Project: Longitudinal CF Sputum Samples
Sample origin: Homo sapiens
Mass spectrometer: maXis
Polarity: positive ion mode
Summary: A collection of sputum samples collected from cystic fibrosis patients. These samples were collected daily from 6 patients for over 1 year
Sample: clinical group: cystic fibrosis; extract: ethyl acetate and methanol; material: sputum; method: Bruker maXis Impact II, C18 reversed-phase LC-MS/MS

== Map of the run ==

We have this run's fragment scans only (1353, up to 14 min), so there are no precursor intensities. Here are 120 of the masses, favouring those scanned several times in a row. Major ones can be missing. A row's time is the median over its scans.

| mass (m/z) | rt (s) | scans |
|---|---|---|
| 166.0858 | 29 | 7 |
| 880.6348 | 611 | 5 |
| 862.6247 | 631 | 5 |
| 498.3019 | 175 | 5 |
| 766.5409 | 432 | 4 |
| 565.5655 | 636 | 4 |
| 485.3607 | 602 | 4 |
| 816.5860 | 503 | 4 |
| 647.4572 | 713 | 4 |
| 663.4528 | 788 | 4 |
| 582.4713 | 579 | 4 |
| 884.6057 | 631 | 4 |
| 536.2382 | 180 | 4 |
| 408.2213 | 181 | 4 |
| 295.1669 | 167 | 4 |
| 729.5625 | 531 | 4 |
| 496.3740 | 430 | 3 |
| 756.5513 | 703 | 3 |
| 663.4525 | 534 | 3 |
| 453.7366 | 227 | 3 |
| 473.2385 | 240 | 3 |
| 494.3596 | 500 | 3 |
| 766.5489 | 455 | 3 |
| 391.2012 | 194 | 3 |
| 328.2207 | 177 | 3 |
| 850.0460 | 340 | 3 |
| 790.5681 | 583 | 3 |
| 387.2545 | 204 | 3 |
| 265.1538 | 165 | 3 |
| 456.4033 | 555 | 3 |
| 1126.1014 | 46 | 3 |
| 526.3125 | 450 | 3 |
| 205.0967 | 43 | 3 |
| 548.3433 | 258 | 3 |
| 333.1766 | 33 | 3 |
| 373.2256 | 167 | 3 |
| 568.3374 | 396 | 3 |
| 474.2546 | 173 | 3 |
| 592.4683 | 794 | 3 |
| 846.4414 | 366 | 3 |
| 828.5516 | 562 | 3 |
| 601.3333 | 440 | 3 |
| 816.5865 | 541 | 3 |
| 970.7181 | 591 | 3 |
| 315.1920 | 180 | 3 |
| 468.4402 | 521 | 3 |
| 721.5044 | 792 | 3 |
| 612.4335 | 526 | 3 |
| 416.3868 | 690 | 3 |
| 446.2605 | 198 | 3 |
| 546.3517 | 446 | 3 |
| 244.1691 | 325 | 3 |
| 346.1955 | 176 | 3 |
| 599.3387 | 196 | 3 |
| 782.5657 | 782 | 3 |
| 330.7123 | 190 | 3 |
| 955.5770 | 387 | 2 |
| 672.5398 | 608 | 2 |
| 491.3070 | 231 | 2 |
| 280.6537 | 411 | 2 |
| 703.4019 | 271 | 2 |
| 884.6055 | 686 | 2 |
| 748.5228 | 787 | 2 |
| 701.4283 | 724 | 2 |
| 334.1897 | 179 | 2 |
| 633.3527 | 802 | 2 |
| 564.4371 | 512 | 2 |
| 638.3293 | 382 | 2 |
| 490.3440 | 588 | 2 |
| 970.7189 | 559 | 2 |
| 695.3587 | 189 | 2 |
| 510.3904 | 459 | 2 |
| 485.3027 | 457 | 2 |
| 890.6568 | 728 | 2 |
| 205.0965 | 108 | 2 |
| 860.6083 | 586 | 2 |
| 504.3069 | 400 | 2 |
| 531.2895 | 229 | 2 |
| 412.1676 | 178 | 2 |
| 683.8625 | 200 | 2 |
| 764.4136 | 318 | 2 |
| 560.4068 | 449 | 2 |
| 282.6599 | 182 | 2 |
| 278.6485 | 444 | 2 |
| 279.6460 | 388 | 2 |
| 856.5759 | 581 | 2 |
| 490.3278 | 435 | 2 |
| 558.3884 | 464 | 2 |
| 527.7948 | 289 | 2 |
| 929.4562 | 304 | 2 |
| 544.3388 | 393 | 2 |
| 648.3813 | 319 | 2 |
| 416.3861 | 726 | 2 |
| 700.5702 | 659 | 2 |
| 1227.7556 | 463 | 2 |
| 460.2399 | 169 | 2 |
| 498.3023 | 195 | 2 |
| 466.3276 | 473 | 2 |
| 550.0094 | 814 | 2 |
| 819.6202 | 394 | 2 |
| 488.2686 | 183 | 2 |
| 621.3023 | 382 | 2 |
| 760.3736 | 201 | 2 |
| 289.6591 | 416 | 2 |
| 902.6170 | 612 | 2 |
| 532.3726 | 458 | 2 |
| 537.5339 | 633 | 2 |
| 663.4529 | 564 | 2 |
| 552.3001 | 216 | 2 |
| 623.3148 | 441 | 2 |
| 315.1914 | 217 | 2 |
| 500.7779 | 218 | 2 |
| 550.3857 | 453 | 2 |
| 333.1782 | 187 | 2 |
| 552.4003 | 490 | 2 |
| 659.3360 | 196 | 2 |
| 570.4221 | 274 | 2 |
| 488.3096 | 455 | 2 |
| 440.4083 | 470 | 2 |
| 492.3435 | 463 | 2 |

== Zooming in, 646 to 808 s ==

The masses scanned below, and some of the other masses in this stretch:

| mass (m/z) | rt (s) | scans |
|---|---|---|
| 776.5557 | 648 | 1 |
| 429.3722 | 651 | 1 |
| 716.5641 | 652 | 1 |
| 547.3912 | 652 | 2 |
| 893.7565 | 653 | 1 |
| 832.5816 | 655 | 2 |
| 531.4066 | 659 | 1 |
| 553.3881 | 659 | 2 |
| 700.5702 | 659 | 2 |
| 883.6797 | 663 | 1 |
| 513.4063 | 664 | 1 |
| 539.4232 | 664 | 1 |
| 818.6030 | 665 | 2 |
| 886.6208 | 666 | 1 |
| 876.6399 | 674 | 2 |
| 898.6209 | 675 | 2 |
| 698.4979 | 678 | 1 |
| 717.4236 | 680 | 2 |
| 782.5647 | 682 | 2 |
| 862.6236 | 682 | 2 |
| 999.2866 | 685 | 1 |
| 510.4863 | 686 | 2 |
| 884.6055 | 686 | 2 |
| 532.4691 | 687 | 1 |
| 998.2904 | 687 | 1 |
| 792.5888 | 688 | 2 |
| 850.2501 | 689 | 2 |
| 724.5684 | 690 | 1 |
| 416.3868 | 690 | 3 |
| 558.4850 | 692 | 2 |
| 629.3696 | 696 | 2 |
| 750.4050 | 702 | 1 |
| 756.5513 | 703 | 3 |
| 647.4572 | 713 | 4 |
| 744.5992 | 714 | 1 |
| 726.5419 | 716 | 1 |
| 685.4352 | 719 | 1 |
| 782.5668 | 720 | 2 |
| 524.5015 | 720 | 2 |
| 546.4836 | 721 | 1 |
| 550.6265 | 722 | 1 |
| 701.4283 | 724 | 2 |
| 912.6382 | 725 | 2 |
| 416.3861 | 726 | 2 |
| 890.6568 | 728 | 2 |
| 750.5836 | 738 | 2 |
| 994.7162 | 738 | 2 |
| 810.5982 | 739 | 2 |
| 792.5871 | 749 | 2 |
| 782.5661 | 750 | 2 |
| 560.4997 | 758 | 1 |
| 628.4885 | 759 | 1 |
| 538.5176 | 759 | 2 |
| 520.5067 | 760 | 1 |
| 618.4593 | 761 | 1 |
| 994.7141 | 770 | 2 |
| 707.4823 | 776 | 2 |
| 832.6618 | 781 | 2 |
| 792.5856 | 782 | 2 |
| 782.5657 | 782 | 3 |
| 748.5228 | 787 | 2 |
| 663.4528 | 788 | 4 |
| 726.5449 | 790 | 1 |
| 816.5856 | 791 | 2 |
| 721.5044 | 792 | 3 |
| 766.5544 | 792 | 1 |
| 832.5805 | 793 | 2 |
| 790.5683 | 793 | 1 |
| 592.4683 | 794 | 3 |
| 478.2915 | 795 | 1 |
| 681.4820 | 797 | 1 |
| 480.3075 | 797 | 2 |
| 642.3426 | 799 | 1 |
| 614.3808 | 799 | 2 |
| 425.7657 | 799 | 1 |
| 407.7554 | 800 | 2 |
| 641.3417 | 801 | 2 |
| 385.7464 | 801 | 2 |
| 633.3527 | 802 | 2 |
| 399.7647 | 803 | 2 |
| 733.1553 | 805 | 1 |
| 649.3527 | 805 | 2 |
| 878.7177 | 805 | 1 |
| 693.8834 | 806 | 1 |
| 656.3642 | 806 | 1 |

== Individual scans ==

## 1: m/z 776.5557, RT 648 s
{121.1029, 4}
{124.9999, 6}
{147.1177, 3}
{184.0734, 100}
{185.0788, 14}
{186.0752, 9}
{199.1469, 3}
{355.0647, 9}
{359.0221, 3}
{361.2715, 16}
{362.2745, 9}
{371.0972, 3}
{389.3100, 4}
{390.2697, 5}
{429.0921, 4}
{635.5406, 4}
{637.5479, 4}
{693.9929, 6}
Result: Best ion formula, uncertain: C45H79NO7P+. (p = 0.79). Class: Glycerophospholipids.
Fragment ions: 124.9999: C2H6O4P+; 184.0734: C5H15NO4P+; 361.2715: C23H37O3+

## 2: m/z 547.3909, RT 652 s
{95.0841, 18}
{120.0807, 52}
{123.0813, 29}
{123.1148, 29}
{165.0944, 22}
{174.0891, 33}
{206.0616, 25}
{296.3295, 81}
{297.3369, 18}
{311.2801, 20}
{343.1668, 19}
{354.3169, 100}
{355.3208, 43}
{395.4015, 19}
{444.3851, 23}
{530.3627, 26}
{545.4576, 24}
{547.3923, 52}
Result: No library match. No formula scored well. Mass differences fit NH3 to 530.3627. Low-mass fragments fit 120.0807 C8H10N+. Possible markers: 120.0807 (phenylalanine immonium).

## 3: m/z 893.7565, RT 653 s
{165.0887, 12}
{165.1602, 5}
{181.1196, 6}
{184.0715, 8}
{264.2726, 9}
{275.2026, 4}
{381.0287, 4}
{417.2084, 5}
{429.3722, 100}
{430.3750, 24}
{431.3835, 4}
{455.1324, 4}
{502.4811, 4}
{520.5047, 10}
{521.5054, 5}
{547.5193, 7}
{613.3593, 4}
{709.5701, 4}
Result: Best ion formula, uncertain: C58H101O6+. A better scan would help confirm this. (p = 0.81).
Fragment ions: 429.3722: C29H49O2+

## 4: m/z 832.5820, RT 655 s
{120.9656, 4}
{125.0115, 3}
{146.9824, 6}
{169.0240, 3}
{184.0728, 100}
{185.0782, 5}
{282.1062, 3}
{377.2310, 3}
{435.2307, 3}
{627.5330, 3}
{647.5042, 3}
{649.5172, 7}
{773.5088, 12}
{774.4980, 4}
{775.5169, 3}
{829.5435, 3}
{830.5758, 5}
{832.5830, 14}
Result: Ion C48H83NO8P+, likely [M+H]+ of C48H82NO8P; structure open. (p = 0.89). Class: Glycerophospholipids.
Fragment ions: 184.0728: C5H15NO4P+; 773.5088: C45H74O8P+; 832.5830: C48H83NO8P+ (precursor)

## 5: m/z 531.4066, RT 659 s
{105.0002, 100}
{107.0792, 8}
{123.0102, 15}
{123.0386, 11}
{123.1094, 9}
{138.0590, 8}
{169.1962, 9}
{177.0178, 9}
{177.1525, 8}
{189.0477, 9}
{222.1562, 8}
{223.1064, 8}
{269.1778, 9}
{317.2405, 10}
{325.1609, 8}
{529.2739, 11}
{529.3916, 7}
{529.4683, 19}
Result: Ion C30H59O5S+, likely [M+H]+ of C30H58O5S; structure open. (p = 0.75). Class: Carboxylic acids and derivatives.
Fragment ions: 105.0002: C3H5O2S+; 123.0102: C3H7O3S+
Chance of each structure for C30H58O5S [M+H]+: 43% Didodecyl 3,3'-sulphinylbispropionate, CCCCCCCCCCCCOC(=O)CC[S+]([O-])CCC(=O)OCCCCCCCCCCCC; 57% other

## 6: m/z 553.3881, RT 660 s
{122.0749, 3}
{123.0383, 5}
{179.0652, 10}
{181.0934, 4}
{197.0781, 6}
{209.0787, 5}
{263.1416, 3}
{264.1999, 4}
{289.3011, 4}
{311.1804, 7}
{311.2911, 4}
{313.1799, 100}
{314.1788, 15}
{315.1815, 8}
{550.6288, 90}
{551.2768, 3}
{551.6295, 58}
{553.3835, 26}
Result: Elutes with scan 5, and together they fit one molecule, C30H58O5S, as [M+H]+ there and [M+Na]+ here. That would make the ion C30H58NaO5S+.

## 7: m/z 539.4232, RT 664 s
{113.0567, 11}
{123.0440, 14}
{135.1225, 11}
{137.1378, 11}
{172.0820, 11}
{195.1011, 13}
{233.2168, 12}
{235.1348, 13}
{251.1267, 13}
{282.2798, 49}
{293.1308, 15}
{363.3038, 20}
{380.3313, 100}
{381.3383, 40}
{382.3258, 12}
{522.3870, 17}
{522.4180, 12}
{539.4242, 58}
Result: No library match. No formula scored well. Low-mass fragments fit 123.0440 C7H7O2+.

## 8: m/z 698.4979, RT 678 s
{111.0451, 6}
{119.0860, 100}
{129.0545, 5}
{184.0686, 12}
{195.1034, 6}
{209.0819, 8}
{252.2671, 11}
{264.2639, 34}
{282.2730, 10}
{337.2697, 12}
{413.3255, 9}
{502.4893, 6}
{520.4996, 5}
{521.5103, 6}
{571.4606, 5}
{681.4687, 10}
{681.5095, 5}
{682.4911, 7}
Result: Best ion formula, uncertain: C42H68NO7+. (p = 0.60).
Fragment ions: 119.0860: C9H11+; 129.0545: C6H9O3+; 252.2671: C17H34N+; 413.3255: C24H45O5+; 681.4687: C42H65O7+

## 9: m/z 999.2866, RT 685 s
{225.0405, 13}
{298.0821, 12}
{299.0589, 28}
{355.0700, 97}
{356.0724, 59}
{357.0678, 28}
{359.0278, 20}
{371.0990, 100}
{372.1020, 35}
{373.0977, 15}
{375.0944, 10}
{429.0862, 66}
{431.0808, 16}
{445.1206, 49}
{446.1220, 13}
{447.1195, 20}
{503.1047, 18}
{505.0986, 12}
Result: Reads as siloxane background ion. (p = 0.95)

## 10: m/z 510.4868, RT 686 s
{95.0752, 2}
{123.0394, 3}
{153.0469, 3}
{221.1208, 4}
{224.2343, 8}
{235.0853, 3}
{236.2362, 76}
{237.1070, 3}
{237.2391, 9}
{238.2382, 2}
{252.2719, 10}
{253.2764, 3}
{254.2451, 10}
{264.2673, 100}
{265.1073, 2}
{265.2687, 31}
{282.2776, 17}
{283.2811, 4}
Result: [M+H]+ of Cer 32:1;O2, C32H63NO3 (rule-based lipid annotation). Sum composition; the individual chains are not resolved.
Fragment ions: 236.2362: C16H30N+; 264.2673: C18H34N+; 282.2776: C18H36NO+

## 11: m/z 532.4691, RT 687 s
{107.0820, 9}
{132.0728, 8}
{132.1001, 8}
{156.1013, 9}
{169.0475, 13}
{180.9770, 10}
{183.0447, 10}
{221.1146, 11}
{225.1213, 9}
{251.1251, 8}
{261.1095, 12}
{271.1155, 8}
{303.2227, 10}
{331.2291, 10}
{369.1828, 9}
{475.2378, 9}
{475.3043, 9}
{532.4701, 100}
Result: Comes out with scan 10, and the two masses fit one molecule, C32H63NO3, as [M+H]+ there and [M+Na]+ here. The ion is then C32H63NNaO3+.

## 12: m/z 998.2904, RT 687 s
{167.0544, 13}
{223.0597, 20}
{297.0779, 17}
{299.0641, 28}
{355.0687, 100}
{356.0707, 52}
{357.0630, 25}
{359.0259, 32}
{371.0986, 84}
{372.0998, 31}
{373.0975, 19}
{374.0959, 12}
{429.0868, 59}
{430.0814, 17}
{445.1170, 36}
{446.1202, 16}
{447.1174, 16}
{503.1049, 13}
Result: Reads as siloxane background ion. (p = 0.95)

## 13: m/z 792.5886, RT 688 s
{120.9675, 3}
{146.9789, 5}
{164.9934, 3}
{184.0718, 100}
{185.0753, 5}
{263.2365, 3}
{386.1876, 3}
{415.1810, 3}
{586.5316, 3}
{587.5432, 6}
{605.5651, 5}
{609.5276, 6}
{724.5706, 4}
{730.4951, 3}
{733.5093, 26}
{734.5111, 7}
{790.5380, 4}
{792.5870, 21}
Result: Best ion formula, uncertain: C46H83NO7P+. (p = 0.81). Class: Glycerophospholipids. A better scan would help confirm this.
Fragment ions: 605.5651: C43H73O+; 792.5870: C46H83NO7P+ (precursor)

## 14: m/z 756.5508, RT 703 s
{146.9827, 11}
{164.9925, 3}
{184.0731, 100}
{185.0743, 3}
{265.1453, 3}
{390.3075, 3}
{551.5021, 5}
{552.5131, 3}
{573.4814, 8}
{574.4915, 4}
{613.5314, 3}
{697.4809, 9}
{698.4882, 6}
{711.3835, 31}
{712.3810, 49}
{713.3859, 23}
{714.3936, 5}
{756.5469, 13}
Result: Likely the lipid PC 34:3 (C42H78NO8P, [M+H]+).

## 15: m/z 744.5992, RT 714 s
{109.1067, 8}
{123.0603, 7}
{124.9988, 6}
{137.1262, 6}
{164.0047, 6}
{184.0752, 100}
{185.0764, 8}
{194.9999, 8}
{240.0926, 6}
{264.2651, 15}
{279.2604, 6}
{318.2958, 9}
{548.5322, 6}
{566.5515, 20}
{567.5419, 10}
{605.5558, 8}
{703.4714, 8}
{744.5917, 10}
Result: Ion C41H83N3O6P+, likely [M+NH4]+ of C41H79N2O6P; structure open. (p = 0.75). Class: Sphingolipids.
Fragment ions: 184.0752: C12H10NO+; 567.5419: C35H71N2O3+; 744.5917: C41H83N3O6P+ (precursor)

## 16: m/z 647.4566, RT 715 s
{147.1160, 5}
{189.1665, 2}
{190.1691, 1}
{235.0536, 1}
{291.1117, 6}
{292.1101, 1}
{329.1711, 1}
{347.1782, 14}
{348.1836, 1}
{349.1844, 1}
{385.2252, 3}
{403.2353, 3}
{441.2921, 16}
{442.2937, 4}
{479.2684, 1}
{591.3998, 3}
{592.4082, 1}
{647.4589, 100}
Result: Ion C42H64O3P+, likely [M+H]+ of C42H63O3P; structure open. (p = 0.90). Class: Benzene and substituted derivatives. A better scan would help confirm this.
Fragment ions: 147.1160: C11H15+; 347.1782: C27H23+; 479.2684: C30H40O3P+; 647.4589: C42H64O3P+ (precursor)
Chance of each structure for C42H63O3P [M+H]+: 13% Irgafos 168, CC(C)(C)c1ccc(OP(Oc2ccc(C(C)(C)C)cc2C(C)(C)C)Oc2ccc(C(C)(C)C)cc2C(C)(C)C)c(C(C)(C)C)c1; 4% tris(3,5-ditert-butylphenyl) phosphite, CC(C)(C)c1cc(OP(Oc2cc(C(C)(C)C)cc(C(C)(C)C)c2)Oc2cc(C(C)(C)C)cc(C(C)(C)C)c2)cc(C(C)(C)C)c1; 83% other

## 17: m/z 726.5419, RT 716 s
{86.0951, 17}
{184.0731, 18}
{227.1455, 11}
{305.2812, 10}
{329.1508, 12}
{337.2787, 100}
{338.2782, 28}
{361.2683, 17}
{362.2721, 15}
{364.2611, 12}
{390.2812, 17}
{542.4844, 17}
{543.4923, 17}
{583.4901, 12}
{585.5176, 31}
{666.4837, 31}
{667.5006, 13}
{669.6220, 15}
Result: Composition C41H77NO7P+; not identified further. A better scan would help confirm this.

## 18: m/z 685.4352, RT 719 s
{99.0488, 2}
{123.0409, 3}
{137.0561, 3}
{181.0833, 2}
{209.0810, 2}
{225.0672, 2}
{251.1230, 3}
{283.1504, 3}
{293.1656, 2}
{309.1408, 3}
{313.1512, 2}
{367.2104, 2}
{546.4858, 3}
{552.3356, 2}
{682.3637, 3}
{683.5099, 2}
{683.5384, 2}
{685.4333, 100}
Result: Best ion formula, uncertain: C42H63NaO4P+. This ion alone may not settle the call.

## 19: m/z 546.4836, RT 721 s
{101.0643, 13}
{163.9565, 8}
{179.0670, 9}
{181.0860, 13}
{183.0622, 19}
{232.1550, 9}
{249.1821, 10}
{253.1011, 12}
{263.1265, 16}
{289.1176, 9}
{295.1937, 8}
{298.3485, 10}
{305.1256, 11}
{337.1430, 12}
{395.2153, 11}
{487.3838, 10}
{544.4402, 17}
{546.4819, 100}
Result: Composition C33H65NNaO3+; not identified further. This ion alone may not settle the call.

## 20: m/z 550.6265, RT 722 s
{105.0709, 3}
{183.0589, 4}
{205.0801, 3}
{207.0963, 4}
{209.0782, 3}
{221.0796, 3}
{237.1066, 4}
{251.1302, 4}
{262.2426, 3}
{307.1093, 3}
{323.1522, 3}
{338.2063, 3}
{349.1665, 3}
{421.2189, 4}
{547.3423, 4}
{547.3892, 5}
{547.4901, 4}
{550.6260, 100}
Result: Best ion formula, uncertain: C38H80N+. A better scan would help confirm this.

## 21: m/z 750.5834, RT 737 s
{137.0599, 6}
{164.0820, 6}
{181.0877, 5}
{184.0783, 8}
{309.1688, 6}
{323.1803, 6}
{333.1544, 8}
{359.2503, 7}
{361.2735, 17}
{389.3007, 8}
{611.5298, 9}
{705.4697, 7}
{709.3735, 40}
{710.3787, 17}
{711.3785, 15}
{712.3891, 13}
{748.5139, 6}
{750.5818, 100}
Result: Best ion formula, uncertain: C44H80NO8+. A better scan would help confirm this.

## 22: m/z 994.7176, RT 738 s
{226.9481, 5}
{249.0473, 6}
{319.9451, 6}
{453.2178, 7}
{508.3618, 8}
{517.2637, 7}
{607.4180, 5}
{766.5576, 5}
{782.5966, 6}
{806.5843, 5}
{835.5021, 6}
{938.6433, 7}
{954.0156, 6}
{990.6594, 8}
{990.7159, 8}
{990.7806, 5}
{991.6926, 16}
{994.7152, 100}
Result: Composition C54H101NNaO13+; not identified further. This ion alone may not settle the call.

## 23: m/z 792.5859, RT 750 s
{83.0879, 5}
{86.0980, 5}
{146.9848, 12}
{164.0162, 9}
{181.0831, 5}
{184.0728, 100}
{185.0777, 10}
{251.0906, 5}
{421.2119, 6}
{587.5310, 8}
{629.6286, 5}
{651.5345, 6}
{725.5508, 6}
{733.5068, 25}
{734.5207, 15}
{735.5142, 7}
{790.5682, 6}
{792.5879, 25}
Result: Likely the lipid PC O-38:6 (C46H82NO7P, [M+H]+). (p = 0.75).
Fragment ions: 184.0728: C5H15NO4P+; 421.2119: C23H34O5P+; 651.5345: C43H71O4+; 734.5207: C43H75O7P+•; 792.5879: C46H83NO7P+ (precursor)

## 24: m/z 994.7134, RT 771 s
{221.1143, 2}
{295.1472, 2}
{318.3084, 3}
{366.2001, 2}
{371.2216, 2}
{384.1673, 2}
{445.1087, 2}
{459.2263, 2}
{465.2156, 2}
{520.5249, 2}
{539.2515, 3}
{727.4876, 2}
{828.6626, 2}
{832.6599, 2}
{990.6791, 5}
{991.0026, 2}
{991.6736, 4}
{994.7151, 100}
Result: Composition C54H101NNaO13+; not identified further. (p = 0.93). Class: Sphingolipids. This ion alone may not settle the call.
Fragment ions: 221.1143: C11H18NaO3+; 295.1472: C23H19+; 371.2216: C23H31O4+; 727.4876: C39H69NO11+•; 832.6599: C48H91NNaO8+; 994.7151: C54H101NNaO13+ (precursor)

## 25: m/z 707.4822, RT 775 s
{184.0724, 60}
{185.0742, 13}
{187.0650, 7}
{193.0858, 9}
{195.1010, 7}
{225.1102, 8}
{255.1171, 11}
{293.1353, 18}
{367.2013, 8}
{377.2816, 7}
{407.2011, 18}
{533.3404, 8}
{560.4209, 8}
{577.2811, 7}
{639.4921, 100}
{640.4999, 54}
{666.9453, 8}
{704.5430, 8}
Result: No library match. No formula scored well.

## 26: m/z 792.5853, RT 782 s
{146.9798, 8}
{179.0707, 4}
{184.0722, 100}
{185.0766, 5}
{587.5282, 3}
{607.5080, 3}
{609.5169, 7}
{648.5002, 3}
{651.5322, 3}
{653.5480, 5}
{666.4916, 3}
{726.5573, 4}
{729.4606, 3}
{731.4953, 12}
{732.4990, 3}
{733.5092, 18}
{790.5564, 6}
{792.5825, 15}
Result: A weak lead: PC O-38:6, C46H82NO7P, [M+H]+. A better scan would help confirm this. (p = 0.67).
Fragment ions: 184.0722: C5H15NO4P+; 792.5825: C46H83NO7P+ (precursor)

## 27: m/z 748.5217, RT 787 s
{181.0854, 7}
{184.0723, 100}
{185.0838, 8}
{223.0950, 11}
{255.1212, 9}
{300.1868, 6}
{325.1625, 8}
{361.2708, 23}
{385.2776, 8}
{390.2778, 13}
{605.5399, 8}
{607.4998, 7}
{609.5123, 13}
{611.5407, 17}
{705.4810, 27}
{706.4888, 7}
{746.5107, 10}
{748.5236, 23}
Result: Best ion formula, uncertain: C43H75NO7P+. A better scan would help confirm this. (p = 0.81).
Fragment ions: 181.0854: C10H13O3+; 184.0723: C5H15NO4P+; 223.0950: C12H15O4+; 361.2708: C23H37O3+; 611.5407: C41H71O3+; 705.4810: C41H70O7P+; 748.5236: C43H75NO7P+ (precursor)

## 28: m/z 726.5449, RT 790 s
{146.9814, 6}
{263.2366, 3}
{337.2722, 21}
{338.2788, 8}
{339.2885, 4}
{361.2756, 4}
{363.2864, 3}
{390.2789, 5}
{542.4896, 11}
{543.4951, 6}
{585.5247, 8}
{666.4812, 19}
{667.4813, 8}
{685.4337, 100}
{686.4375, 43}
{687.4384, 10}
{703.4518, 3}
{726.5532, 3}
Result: Composition C41H77NO7P+; not identified further. A better scan would help confirm this. Much of the strong signal is not assigned to this ion.

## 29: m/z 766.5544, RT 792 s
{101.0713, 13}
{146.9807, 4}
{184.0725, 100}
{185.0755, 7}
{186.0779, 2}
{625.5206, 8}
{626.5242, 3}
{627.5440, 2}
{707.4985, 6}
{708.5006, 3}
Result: Ion C40H81NO10P+, likely [M+H]+ of C40H80NO10P; structure open. (p = 0.85). Class: Glycerophospholipids.
Fragment ions: 184.0725: C5H15NO4P+

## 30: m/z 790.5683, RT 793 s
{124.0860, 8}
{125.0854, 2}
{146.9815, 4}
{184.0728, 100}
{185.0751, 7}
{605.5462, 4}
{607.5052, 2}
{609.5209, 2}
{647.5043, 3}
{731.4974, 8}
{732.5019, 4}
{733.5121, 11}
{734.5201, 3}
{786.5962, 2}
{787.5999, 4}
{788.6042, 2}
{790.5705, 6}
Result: Best ion formula, uncertain: C44H82NNaO7P+. (p = 0.74). Class: Glycerophospholipids.
Fragment ions: 146.9815: C2H5NaO4P+; 731.4974: C41H73NaO7P+; 733.5121: C41H75NaO7P+; 790.5705: C44H82NNaO7P+ (precursor)

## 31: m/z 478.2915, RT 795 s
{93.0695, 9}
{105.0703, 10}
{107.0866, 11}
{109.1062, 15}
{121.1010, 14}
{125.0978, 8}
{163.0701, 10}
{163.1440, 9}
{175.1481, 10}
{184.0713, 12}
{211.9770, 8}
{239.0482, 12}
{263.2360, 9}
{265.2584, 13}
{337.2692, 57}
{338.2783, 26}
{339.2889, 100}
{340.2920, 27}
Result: Composition C23H45NO7P+; not identified further. A better scan would help confirm this.

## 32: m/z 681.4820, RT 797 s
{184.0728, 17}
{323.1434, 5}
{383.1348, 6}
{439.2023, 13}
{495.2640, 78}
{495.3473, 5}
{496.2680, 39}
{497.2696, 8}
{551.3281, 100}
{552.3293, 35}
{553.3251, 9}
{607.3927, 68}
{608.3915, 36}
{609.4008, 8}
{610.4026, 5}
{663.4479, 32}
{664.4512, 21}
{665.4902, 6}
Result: Tentatively Tris(2,4-di-tert-butylphenyl)phosphate, CC(C)(C)c1ccc(OP(=O)(Oc2ccc(C(C)(C)C)cc2C(C)(C)C)Oc2ccc(C(C)(C)C)cc2C(C)(C)C)c(C(C)(C)C)c1 (C42H63O4P, [M+NH4]+). The selected precursor is its M+1 isotope peak. (p = 0.65)

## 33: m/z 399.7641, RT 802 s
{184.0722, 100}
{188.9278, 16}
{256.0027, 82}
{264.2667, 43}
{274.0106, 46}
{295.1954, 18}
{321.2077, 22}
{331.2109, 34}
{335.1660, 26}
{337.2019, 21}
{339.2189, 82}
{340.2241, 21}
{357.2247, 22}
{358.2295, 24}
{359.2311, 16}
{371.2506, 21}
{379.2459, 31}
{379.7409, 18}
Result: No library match. No formula scored well.

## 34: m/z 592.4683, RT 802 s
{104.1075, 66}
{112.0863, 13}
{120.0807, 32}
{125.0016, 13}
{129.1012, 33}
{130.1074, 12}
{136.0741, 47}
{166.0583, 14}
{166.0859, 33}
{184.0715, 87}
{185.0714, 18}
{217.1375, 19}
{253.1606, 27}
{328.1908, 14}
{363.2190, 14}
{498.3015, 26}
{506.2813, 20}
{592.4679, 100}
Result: Composition C32H67NO6P+; not identified further. A better scan would help confirm this.

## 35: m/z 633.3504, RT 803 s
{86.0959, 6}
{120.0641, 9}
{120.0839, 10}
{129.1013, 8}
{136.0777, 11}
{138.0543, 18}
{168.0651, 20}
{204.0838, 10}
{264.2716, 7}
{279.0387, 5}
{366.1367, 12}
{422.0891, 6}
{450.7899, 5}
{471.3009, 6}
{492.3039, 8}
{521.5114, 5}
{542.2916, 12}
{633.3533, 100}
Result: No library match. No formula scored well. Low-mass fragments fit 86.0959 C5H12N+. Possible markers: 86.0959 (leucine or isoleucine immonium).

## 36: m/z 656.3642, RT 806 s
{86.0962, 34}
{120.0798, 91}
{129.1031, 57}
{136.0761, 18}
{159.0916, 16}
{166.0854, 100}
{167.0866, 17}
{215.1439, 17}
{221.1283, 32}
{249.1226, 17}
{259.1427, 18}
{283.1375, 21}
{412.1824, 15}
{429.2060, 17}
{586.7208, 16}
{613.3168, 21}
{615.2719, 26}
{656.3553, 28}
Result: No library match. No formula scored well. Low-mass fragments fit 159.0916 C10H11N2+, 136.0761 C8H10NO+, 120.0798 C8H10N+, 86.0962 C5H12N+. Possible markers: 159.0916 (tryptophan immonium), 136.0761 (tyrosine immonium), 120.0798 (phenylalanine immonium).

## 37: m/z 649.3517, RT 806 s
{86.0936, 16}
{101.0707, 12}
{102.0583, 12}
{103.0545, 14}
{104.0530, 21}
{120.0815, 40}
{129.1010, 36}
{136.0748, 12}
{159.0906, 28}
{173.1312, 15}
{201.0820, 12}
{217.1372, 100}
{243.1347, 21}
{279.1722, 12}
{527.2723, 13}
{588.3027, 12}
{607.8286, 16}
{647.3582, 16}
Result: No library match. No formula scored well. Low-mass fragments fit 173.1312 C13H17+, 159.0906 C10H11N2+, 103.0545 C8H7+, 101.0707 C4H9N2O+. Possible markers: 159.0906 (tryptophan immonium).

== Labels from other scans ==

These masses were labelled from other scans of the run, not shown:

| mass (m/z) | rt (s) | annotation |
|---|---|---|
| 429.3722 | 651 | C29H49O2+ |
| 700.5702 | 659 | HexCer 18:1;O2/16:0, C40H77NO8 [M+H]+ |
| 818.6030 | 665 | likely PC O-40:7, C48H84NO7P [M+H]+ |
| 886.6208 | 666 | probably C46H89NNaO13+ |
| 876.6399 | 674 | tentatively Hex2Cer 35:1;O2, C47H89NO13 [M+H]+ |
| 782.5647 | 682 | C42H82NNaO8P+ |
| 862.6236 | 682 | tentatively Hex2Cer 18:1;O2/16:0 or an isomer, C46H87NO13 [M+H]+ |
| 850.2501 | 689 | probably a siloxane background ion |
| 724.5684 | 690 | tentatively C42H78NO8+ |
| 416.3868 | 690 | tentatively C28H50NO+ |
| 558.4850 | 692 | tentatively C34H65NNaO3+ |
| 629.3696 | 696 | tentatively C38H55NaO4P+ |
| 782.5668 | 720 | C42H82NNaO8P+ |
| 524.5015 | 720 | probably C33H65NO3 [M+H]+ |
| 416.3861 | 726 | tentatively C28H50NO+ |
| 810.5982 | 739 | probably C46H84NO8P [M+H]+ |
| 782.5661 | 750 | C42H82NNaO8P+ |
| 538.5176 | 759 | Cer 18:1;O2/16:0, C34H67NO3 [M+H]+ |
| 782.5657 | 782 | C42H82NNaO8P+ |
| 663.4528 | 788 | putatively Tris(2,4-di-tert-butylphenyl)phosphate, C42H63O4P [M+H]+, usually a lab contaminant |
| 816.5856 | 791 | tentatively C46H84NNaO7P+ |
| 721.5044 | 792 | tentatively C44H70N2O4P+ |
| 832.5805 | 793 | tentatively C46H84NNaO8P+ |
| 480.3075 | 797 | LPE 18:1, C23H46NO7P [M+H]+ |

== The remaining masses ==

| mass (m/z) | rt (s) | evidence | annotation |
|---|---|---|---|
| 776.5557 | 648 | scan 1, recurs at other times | tentatively C45H79NO7P+ (perhaps background, or a peak's tail) |
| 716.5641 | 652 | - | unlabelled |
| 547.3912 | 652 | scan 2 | unlabelled |
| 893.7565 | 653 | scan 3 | tentatively C58H101O6+ |
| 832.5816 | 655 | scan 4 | probably C48H82NO8P [M+H]+ |
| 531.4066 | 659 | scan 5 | probably C30H58O5S [M+H]+ |
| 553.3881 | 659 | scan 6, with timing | probably [M+Na]+ of the molecule that gives 531.4066 (C30H58O5S) |
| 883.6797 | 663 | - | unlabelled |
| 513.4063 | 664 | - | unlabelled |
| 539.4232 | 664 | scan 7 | unlabelled |
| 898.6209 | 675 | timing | probably [M+Na]+ of the molecule that gives 876.6399 (tentatively Hex2Cer 35:1;O2) |
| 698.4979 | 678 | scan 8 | tentatively C42H68NO7+ |
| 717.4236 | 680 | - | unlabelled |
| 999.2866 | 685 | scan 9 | probably a siloxane background ion |
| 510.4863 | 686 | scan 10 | Cer 32:1;O2, C32H63NO3 [M+H]+ |
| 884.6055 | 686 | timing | probably [M+Na]+ of the molecule that gives 862.6236 (tentatively Hex2Cer 18:1;O2/16:0 or an isomer) |
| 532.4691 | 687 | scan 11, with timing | probably [M+Na]+ of the molecule that gives 510.4863 (Cer 32:1;O2) |
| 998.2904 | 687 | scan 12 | probably a siloxane background ion |
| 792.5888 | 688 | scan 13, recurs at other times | tentatively C46H83NO7P+ (perhaps background, or a peak's tail) |
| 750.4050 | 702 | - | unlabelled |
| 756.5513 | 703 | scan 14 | likely PC 34:3, C42H78NO8P [M+H]+ |
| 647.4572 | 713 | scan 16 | probably C42H63O3P [M+H]+ |
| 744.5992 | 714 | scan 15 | probably C41H79N2O6P [M+NH4]+ |
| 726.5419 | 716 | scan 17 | probably C41H77NO7P+ |
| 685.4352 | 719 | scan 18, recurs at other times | tentatively C42H63NaO4P+ (perhaps background, or a peak's tail) |
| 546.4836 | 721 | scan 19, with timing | probably [M+Na]+ of the molecule that gives 524.5015 (C33H65NO3) |
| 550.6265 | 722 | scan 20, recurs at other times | tentatively C38H80N+ (perhaps background, or a peak's tail) |
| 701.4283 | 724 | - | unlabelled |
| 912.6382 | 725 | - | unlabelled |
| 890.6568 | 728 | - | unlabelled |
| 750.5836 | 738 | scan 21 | tentatively C44H80NO8+ |
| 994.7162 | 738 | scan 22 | probably C54H101NNaO13+ |
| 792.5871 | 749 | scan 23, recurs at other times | likely PC O-38:6, C46H82NO7P [M+H]+ (perhaps background, or a peak's tail) |
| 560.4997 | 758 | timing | probably [M+Na]+ of the molecule that gives 538.5176 (Cer 18:1;O2/16:0) |
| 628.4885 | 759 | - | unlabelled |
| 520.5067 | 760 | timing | probably [M+H-H2O]+ of the molecule that gives 538.5176 (Cer 18:1;O2/16:0) |
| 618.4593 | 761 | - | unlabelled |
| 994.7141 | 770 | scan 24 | probably C54H101NNaO13+ |
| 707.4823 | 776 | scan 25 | unlabelled |
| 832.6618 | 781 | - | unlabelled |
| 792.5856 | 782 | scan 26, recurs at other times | tentatively PC O-38:6, C46H82NO7P [M+H]+ (perhaps background, or a peak's tail) |
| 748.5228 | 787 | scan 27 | tentatively C43H75NO7P+ |
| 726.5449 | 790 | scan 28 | probably C41H77NO7P+ (the spectrum may be mixed) |
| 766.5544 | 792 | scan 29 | probably C40H80NO10P [M+H]+ |
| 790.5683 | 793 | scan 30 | tentatively C44H82NNaO7P+ |
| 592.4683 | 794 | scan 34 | probably C32H67NO6P+ |
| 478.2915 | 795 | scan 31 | probably C23H45NO7P+ |
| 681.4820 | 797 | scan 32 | perhaps an isotope peak of C42H67NO4P+ |
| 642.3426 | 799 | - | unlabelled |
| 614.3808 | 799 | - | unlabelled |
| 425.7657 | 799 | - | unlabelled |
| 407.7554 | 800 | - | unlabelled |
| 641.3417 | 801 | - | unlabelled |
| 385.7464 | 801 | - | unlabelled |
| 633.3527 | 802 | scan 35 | unlabelled |
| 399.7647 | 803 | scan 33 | unlabelled |
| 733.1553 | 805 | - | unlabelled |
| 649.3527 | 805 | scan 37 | unlabelled |
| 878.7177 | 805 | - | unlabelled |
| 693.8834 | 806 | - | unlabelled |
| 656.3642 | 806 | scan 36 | unlabelled |

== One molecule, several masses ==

- At 659 s, 2 masses probably come from one molecule, C30H58O5S: 531.4066 [M+H]+ and 553.3881 [M+Na]+.
- At 674 s, 2 masses probably come from one molecule, tentatively Hex2Cer 35:1;O2 (C47H89NO13): 876.6399 [M+H]+ and 898.6209 [M+Na]+.
- At 682 s, 2 masses probably come from one molecule, tentatively Hex2Cer 18:1;O2/16:0 or an isomer (C46H87NO13): 862.6236 [M+H]+ and 884.6055 [M+Na]+.
- At 686 s, 2 masses probably come from one molecule, Cer 32:1;O2 (C32H63NO3): 510.4863 [M+H]+ and 532.4691 [M+Na]+.
- At 720 s, 2 masses probably come from one molecule, C33H65NO3: 524.5015 [M+H]+ and 546.4836 [M+Na]+.
- At 759 s, 3 masses probably come from one molecule, Cer 18:1;O2/16:0 (C34H67NO3): 538.5176 [M+H]+, 560.4997 [M+Na]+ and 520.5067 [M+H-H2O]+.